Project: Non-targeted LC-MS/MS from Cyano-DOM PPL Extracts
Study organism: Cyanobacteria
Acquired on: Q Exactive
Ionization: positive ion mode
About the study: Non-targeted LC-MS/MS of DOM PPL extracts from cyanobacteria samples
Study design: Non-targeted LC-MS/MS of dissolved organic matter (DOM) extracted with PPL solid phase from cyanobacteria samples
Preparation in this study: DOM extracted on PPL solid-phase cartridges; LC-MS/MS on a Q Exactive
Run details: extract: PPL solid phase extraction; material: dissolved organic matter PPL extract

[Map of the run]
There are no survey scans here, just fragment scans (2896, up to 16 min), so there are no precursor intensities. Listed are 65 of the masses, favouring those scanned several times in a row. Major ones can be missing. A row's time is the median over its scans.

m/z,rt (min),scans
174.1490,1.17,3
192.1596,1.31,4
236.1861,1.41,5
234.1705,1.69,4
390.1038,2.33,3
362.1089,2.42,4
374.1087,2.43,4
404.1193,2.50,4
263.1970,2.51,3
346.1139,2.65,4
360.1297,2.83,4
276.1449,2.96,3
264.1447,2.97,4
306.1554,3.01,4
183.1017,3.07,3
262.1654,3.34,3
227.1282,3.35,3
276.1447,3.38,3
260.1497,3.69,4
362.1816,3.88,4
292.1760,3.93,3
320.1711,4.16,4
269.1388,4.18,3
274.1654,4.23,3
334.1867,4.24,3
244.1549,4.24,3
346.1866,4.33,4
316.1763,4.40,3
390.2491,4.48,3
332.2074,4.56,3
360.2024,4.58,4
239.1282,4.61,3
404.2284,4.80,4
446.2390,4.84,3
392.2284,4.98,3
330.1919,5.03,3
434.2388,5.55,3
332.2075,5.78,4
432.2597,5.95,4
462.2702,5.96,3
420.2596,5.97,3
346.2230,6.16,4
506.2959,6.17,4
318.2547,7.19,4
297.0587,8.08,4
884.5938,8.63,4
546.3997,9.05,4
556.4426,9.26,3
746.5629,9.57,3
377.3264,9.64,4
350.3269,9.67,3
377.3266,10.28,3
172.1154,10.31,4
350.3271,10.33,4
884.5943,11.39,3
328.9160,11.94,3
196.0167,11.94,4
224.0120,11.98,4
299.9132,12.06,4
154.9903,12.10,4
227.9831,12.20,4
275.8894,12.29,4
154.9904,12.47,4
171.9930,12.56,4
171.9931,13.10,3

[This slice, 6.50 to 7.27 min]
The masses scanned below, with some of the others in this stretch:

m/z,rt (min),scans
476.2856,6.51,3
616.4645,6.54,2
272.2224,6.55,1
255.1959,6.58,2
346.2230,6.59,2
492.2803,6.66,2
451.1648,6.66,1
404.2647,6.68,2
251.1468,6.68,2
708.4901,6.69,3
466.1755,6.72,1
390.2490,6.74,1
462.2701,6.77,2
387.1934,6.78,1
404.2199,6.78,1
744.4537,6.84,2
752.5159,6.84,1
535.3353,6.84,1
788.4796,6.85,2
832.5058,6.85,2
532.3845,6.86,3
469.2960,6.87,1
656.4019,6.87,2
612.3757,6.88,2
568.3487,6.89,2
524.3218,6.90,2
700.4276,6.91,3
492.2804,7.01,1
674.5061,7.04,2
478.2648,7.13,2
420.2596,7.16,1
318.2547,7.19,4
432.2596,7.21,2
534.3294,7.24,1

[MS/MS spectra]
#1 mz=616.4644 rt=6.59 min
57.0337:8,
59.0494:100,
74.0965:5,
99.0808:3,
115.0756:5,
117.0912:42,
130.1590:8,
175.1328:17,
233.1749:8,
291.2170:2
Likely PPG (10), CC(O)COC(C)COC(C)COC(C)COC(C)COC(C)COC(C)COC(C)COC(C)COC(C)CO (C30H62O11, [M+NH4]+).
Structure candidates for C30H62O11 [M+NH4]+, most likely first:
- PPG (10), CC(O)COC(C)COC(C)COC(C)COC(C)COC(C)COC(C)COC(C)COC(C)COC(C)CO 0.81
- CC(O)COC(C)COC(C)COC(C)COC(C)COCC(C)OCC(C)OCC(C)OCC(C)OCC(C)O 0.06
- none of these 0.13
Fragment ions:
- 233.1749 C12H25O4+
- 175.1328 C9H19O3+
- 117.0912 C6H13O2+
- 115.0756 C6H11O2+
- 59.0494 C3H7O+
- 57.0337 C3H5O+

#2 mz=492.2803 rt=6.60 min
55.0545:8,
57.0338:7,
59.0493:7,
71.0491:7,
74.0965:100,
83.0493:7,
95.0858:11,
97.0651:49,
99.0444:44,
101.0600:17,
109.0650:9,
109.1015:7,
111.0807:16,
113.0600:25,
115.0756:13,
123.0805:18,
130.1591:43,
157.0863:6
Fragments with one fitting formula: 130.1591 C8H20N+, 109.1015 C8H13+, 95.0858 C7H11+, 74.0965 C4H12N+, 59.0493 C3H7O+, 57.0338 C3H5O+, 55.0545 C4H7+. Tentative formulas, best first: C23H42NO10+, score 0.37; C27H42NO5S+, score 0.23. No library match.

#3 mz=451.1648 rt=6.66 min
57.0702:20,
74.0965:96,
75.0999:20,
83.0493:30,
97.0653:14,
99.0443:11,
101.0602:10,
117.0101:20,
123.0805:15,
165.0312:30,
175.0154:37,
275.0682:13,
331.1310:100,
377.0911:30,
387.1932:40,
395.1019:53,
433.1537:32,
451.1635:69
Losses from the precursor: H2O to 433.1537, C4H8 to 395.1019. Fragments with one fitting formula: 101.0602 C5H9O2+, 97.0653 C6H9O+, 74.0965 C4H12N+, 57.0702 C4H9+. Tentative formulas, best first: C21H28N2O7P+, score 0.27. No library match.

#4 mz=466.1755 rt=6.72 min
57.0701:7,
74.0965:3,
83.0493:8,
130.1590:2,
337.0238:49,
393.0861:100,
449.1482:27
Losses from the precursor: NH3 to 449.1482. Fragments with one fitting formula: 57.0701 C4H9+. Tentative formulas, best first: C26H25N3NaO4+, score 0.11. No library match.

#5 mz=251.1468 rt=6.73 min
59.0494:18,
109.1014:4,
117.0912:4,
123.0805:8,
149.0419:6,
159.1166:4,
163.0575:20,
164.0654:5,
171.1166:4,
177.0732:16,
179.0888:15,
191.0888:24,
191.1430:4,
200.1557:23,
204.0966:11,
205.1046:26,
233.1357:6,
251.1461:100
Tentative composition C15H23OS+.
Fragment ions:
- 251.1461 C15H23OS+ (precursor)
- 233.1357 C15H21S+ (H2O lost)
- 205.1046 C13H17S+ (C2H6O lost)
- 204.0966 C13H16S+•
- 200.1557 C15H20+•
- 191.1430 C13H19O+ (C2H4S lost)
- 191.0888 C12H15S+ (C3H8O lost)
- 179.0888 C11H15S+ (C4H8O lost)
- 177.0732 C11H13S+ (C4H10O lost)
- 171.1166 C13H15+
- 164.0654 C10H12S+•
- 163.0575 C10H11S+ (C5H12O lost)
- 159.1166 C12H15+ (C3H8OS lost)
- 149.0419 C9H9S+
- 109.1014 C8H13+
- 59.0494 C3H7O+

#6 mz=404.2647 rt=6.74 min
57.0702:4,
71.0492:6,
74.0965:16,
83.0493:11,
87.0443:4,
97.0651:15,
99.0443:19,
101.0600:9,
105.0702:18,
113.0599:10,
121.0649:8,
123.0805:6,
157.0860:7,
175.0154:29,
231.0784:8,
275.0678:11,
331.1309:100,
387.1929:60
Tentative composition C20H38NO7+. Some main peaks are unassigned, so the spectrum may be mixed.

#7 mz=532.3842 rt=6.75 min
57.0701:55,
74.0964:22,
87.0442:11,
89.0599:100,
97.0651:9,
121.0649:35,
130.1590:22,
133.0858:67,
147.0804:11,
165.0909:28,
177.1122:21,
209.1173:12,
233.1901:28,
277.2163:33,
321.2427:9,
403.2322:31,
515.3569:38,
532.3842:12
Tentative composition C28H54NO8+.
Fragment ions:
- 532.3842 C28H54NO8+ (precursor)
- 515.3569 C28H51O8+ (NH3 lost)
- 403.2322 C20H35O8+
- 277.2163 C18H29O2+
- 233.1901 C16H25O+
- 209.1173 C12H17O3+
- 165.0909 C10H13O2+
- 147.0804 C10H11O+
- 121.0649 C8H9O+
- 97.0651 C6H9O+
- 87.0442 C4H7O2+
- 57.0701 C4H9+

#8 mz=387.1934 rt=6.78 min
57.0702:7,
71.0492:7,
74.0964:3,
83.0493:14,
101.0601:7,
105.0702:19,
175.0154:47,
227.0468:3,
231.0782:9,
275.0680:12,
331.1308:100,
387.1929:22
Tentative composition C21H27N2O5+. This scan alone may not settle the call.
Fragment ions:
- 387.1929 C21H27N2O5+ (precursor)
- 331.1308 C17H19N2O5+ (C4H8 lost)
- 275.0680 C13H11N2O5+
- 231.0782 C12H11N2O3+
- 105.0702 C8H9+
- 101.0601 C5H9O2+
- 83.0493 C5H7O+
- 71.0492 C4H7O+
- 57.0702 C4H9+

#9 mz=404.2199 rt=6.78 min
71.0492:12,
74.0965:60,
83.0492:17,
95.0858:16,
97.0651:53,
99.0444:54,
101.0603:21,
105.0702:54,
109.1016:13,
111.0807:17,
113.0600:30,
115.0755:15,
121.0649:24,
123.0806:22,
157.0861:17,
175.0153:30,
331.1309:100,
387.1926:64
Losses from the precursor: NH3 to 387.1926. Fragments with one fitting formula: 109.1016 C8H13+, 105.0702 C8H9+, 101.0603 C5H9O2+, 95.0858 C7H11+, 74.0965 C4H12N+. Tentative formulas, best first: C21H30N3O5+, score 0.42; C19H35NO6P+, score 0.13. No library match.

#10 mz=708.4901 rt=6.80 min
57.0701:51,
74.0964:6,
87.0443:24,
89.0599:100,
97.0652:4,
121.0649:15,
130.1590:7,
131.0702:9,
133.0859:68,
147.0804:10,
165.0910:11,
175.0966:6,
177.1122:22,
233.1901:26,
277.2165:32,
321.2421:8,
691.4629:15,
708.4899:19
Tentatively Octoxynol-11, CC(C)(C)CC(C)(C)c1ccc(OCCOCCOCCOCCOCCOCCOCCOCCOCCOCCOCCO)cc1 (C36H66O12, [M+NH4]+). Class: Benzene and substituted derivatives.
Structure candidates for C36H66O12 [M+NH4]+, most likely first:
- Octoxynol-11, CC(C)(C)CC(C)(C)c1ccc(OCCOCCOCCOCCOCCOCCOCCOCCOCCOCCOCCO)cc1 0.65
- CCCCCCCCc1ccc(OCCOCCOCCOCCOCCOCCOCCOCCOCCOCCOCCO)cc1 0.03
- none of these 0.32
Fragment ions:
- 708.4899 C36H70NO12+ (precursor)
- 691.4629 C36H67O12+ (NH3 lost)
- 321.2421 C20H33O3+
- 277.2165 C18H29O2+
- 233.1901 C16H25O+
- 177.1122 C8H17O4+
- 175.0966 C8H15O4+
- 165.0910 C10H13O2+
- 147.0804 C10H11O+
- 133.0859 C6H13O3+
- 131.0702 C6H11O3+
- 121.0649 C8H9O+
- 97.0652 C6H9O+
- 89.0599 C4H9O2+
- 87.0443 C4H7O2+
- 57.0701 C4H9+

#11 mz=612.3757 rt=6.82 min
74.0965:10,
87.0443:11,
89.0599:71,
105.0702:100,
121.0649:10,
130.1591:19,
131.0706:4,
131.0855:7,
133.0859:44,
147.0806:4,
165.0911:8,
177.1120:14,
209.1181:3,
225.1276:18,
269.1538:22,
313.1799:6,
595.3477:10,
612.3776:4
C32H54NO10+; most likely C32H50O10 as [M+NH4]+. No structure assigned.
Structure candidates for C32H50O10 [M+NH4]+, most likely first:
- CC(c1ccccc1)c1ccc(OCCOCCOCCOCCOCCOCCOCCOCCOCCO)cc1 (in silico) 0.09
- OCCOCCOCCOCCOCCOCCOCCOCCOCCOc1ccccc1CCc1ccccc1 (in silico) 0.03
- none of these 0.88
Fragment ions:
- 612.3776 C32H54NO10+ (precursor)
- 595.3477 C32H51O10+ (NH3 lost)
- 313.1799 C20H25O3+
- 269.1538 C18H21O2+
- 225.1276 C16H17O+
- 177.1120 C8H17O4+
- 165.0911 C10H13O2+
- 133.0859 C6H13O3+
- 131.0855 C10H11+
- 131.0706 C6H11O3+
- 121.0649 C8H9O+
- 105.0702 C8H9+
- 89.0599 C4H9O2+
- 87.0443 C4H7O2+

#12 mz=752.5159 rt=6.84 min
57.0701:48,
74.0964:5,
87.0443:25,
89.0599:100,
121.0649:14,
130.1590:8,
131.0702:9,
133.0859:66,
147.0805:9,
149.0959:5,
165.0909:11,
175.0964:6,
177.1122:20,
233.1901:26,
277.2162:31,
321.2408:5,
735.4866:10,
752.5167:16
Likely CC(C)(C)CC(C)(C)c1ccc(OCCOCCOCCOCCOCCOCCOCCOCCOCCOCCOCCOCCO)cc1 (C38H70O13, [M+NH4]+).
Structure candidates for C38H70O13 [M+NH4]+, most likely first:
- CC(C)(C)CC(C)(C)c1ccc(OCCOCCOCCOCCOCCOCCOCCOCCOCCOCCOCCOCCO)cc1 0.73
- CCCCCCCCc1ccc(OCCOCCOCCOCCOCCOCCOCCOCCOCCOCCOCCOCCO)cc1 0.04
- none of these 0.23
Fragment ions:
- 752.5167 C38H74NO13+ (precursor)
- 735.4866 C38H71O13+ (NH3 lost)
- 321.2408 C20H33O3+
- 277.2162 C18H29O2+
- 233.1901 C16H25O+
- 177.1122 C8H17O4+
- 175.0964 C8H15O4+
- 165.0909 C10H13O2+
- 149.0959 C10H13O+
- 147.0805 C10H11O+
- 133.0859 C6H13O3+
- 131.0702 C6H11O3+
- 121.0649 C8H9O+
- 89.0599 C4H9O2+
- 87.0443 C4H7O2+
- 57.0701 C4H9+

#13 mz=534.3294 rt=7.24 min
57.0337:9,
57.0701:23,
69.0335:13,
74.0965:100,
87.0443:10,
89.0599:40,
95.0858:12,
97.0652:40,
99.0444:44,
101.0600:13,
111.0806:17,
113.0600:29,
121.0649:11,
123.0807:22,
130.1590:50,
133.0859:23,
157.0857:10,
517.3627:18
Tentative composition C26H48NO10+.
Fragment ions:
- 157.0857 C8H13O3+
- 133.0859 C6H13O3+
- 121.0649 C8H9O+
- 113.0600 C6H9O2+
- 111.0806 C7H11O+
- 101.0600 C5H9O2+
- 99.0444 C5H7O2+
- 97.0652 C6H9O+
- 95.0858 C7H11+
- 89.0599 C4H9O2+
- 87.0443 C4H7O2+
- 69.0335 C4H5O+
- 57.0701 C4H9+
- 57.0337 C3H5O+

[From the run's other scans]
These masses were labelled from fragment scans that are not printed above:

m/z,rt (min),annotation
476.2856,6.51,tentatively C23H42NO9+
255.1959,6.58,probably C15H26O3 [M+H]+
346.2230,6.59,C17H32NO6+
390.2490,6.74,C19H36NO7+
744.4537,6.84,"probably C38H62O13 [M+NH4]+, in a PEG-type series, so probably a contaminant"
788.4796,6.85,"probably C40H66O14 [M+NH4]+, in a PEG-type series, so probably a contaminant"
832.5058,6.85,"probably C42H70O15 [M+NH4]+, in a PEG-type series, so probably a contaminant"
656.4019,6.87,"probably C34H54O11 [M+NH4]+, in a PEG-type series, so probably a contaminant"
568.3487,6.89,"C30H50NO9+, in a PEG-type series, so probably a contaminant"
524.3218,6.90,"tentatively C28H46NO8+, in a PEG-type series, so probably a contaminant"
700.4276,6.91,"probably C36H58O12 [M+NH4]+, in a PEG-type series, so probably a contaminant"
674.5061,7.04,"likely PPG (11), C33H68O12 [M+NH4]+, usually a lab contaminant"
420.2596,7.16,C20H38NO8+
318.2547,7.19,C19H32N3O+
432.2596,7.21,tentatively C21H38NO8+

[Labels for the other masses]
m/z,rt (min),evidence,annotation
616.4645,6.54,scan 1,"likely PPG (10), C30H62O11 [M+NH4]+, usually a lab contaminant"
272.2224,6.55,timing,probably [M+NH4]+ of the molecule that gives 255.1959 (C15H26O3)
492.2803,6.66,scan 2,no label
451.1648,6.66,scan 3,no label
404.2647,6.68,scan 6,tentatively C20H38NO7+ (the spectrum may be mixed)
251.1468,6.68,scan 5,tentatively C15H23OS+
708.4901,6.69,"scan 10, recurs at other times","tentatively Octoxynol-11, C36H66O12 [M+NH4]+, usually a lab contaminant (perhaps background, or a peak's tail)"
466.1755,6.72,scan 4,no label
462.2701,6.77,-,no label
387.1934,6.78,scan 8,tentatively C21H27N2O5+
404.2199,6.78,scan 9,no label
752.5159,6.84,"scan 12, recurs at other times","likely CC(C)(C)CC(C)(C)c1ccc(OCCOCCOCCOCCOCCOCCOCCOCCOCCOCCOCCOCCO)cc1, C38H70O13 [M+NH4]+, usually a lab contaminant (perhaps background, or a peak's tail)"
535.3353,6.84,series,"likely a PEG-type polymer or detergent, in a series with steps of C2H4O"
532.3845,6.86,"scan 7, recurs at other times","tentatively C28H54NO8+ (perhaps background, or a peak's tail)"
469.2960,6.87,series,"likely a PEG-type polymer or detergent, in a series with steps of C2H4O"
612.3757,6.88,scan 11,"probably C32H50O10 [M+NH4]+, in a PEG-type series, so probably a contaminant"
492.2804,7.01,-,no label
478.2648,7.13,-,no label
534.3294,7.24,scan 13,tentatively C26H48NO10+

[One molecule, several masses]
- At 6.58 min, 2 masses probably come from one molecule, C15H26O3: 255.1959 [M+H]+ and 272.2224 [M+NH4]+.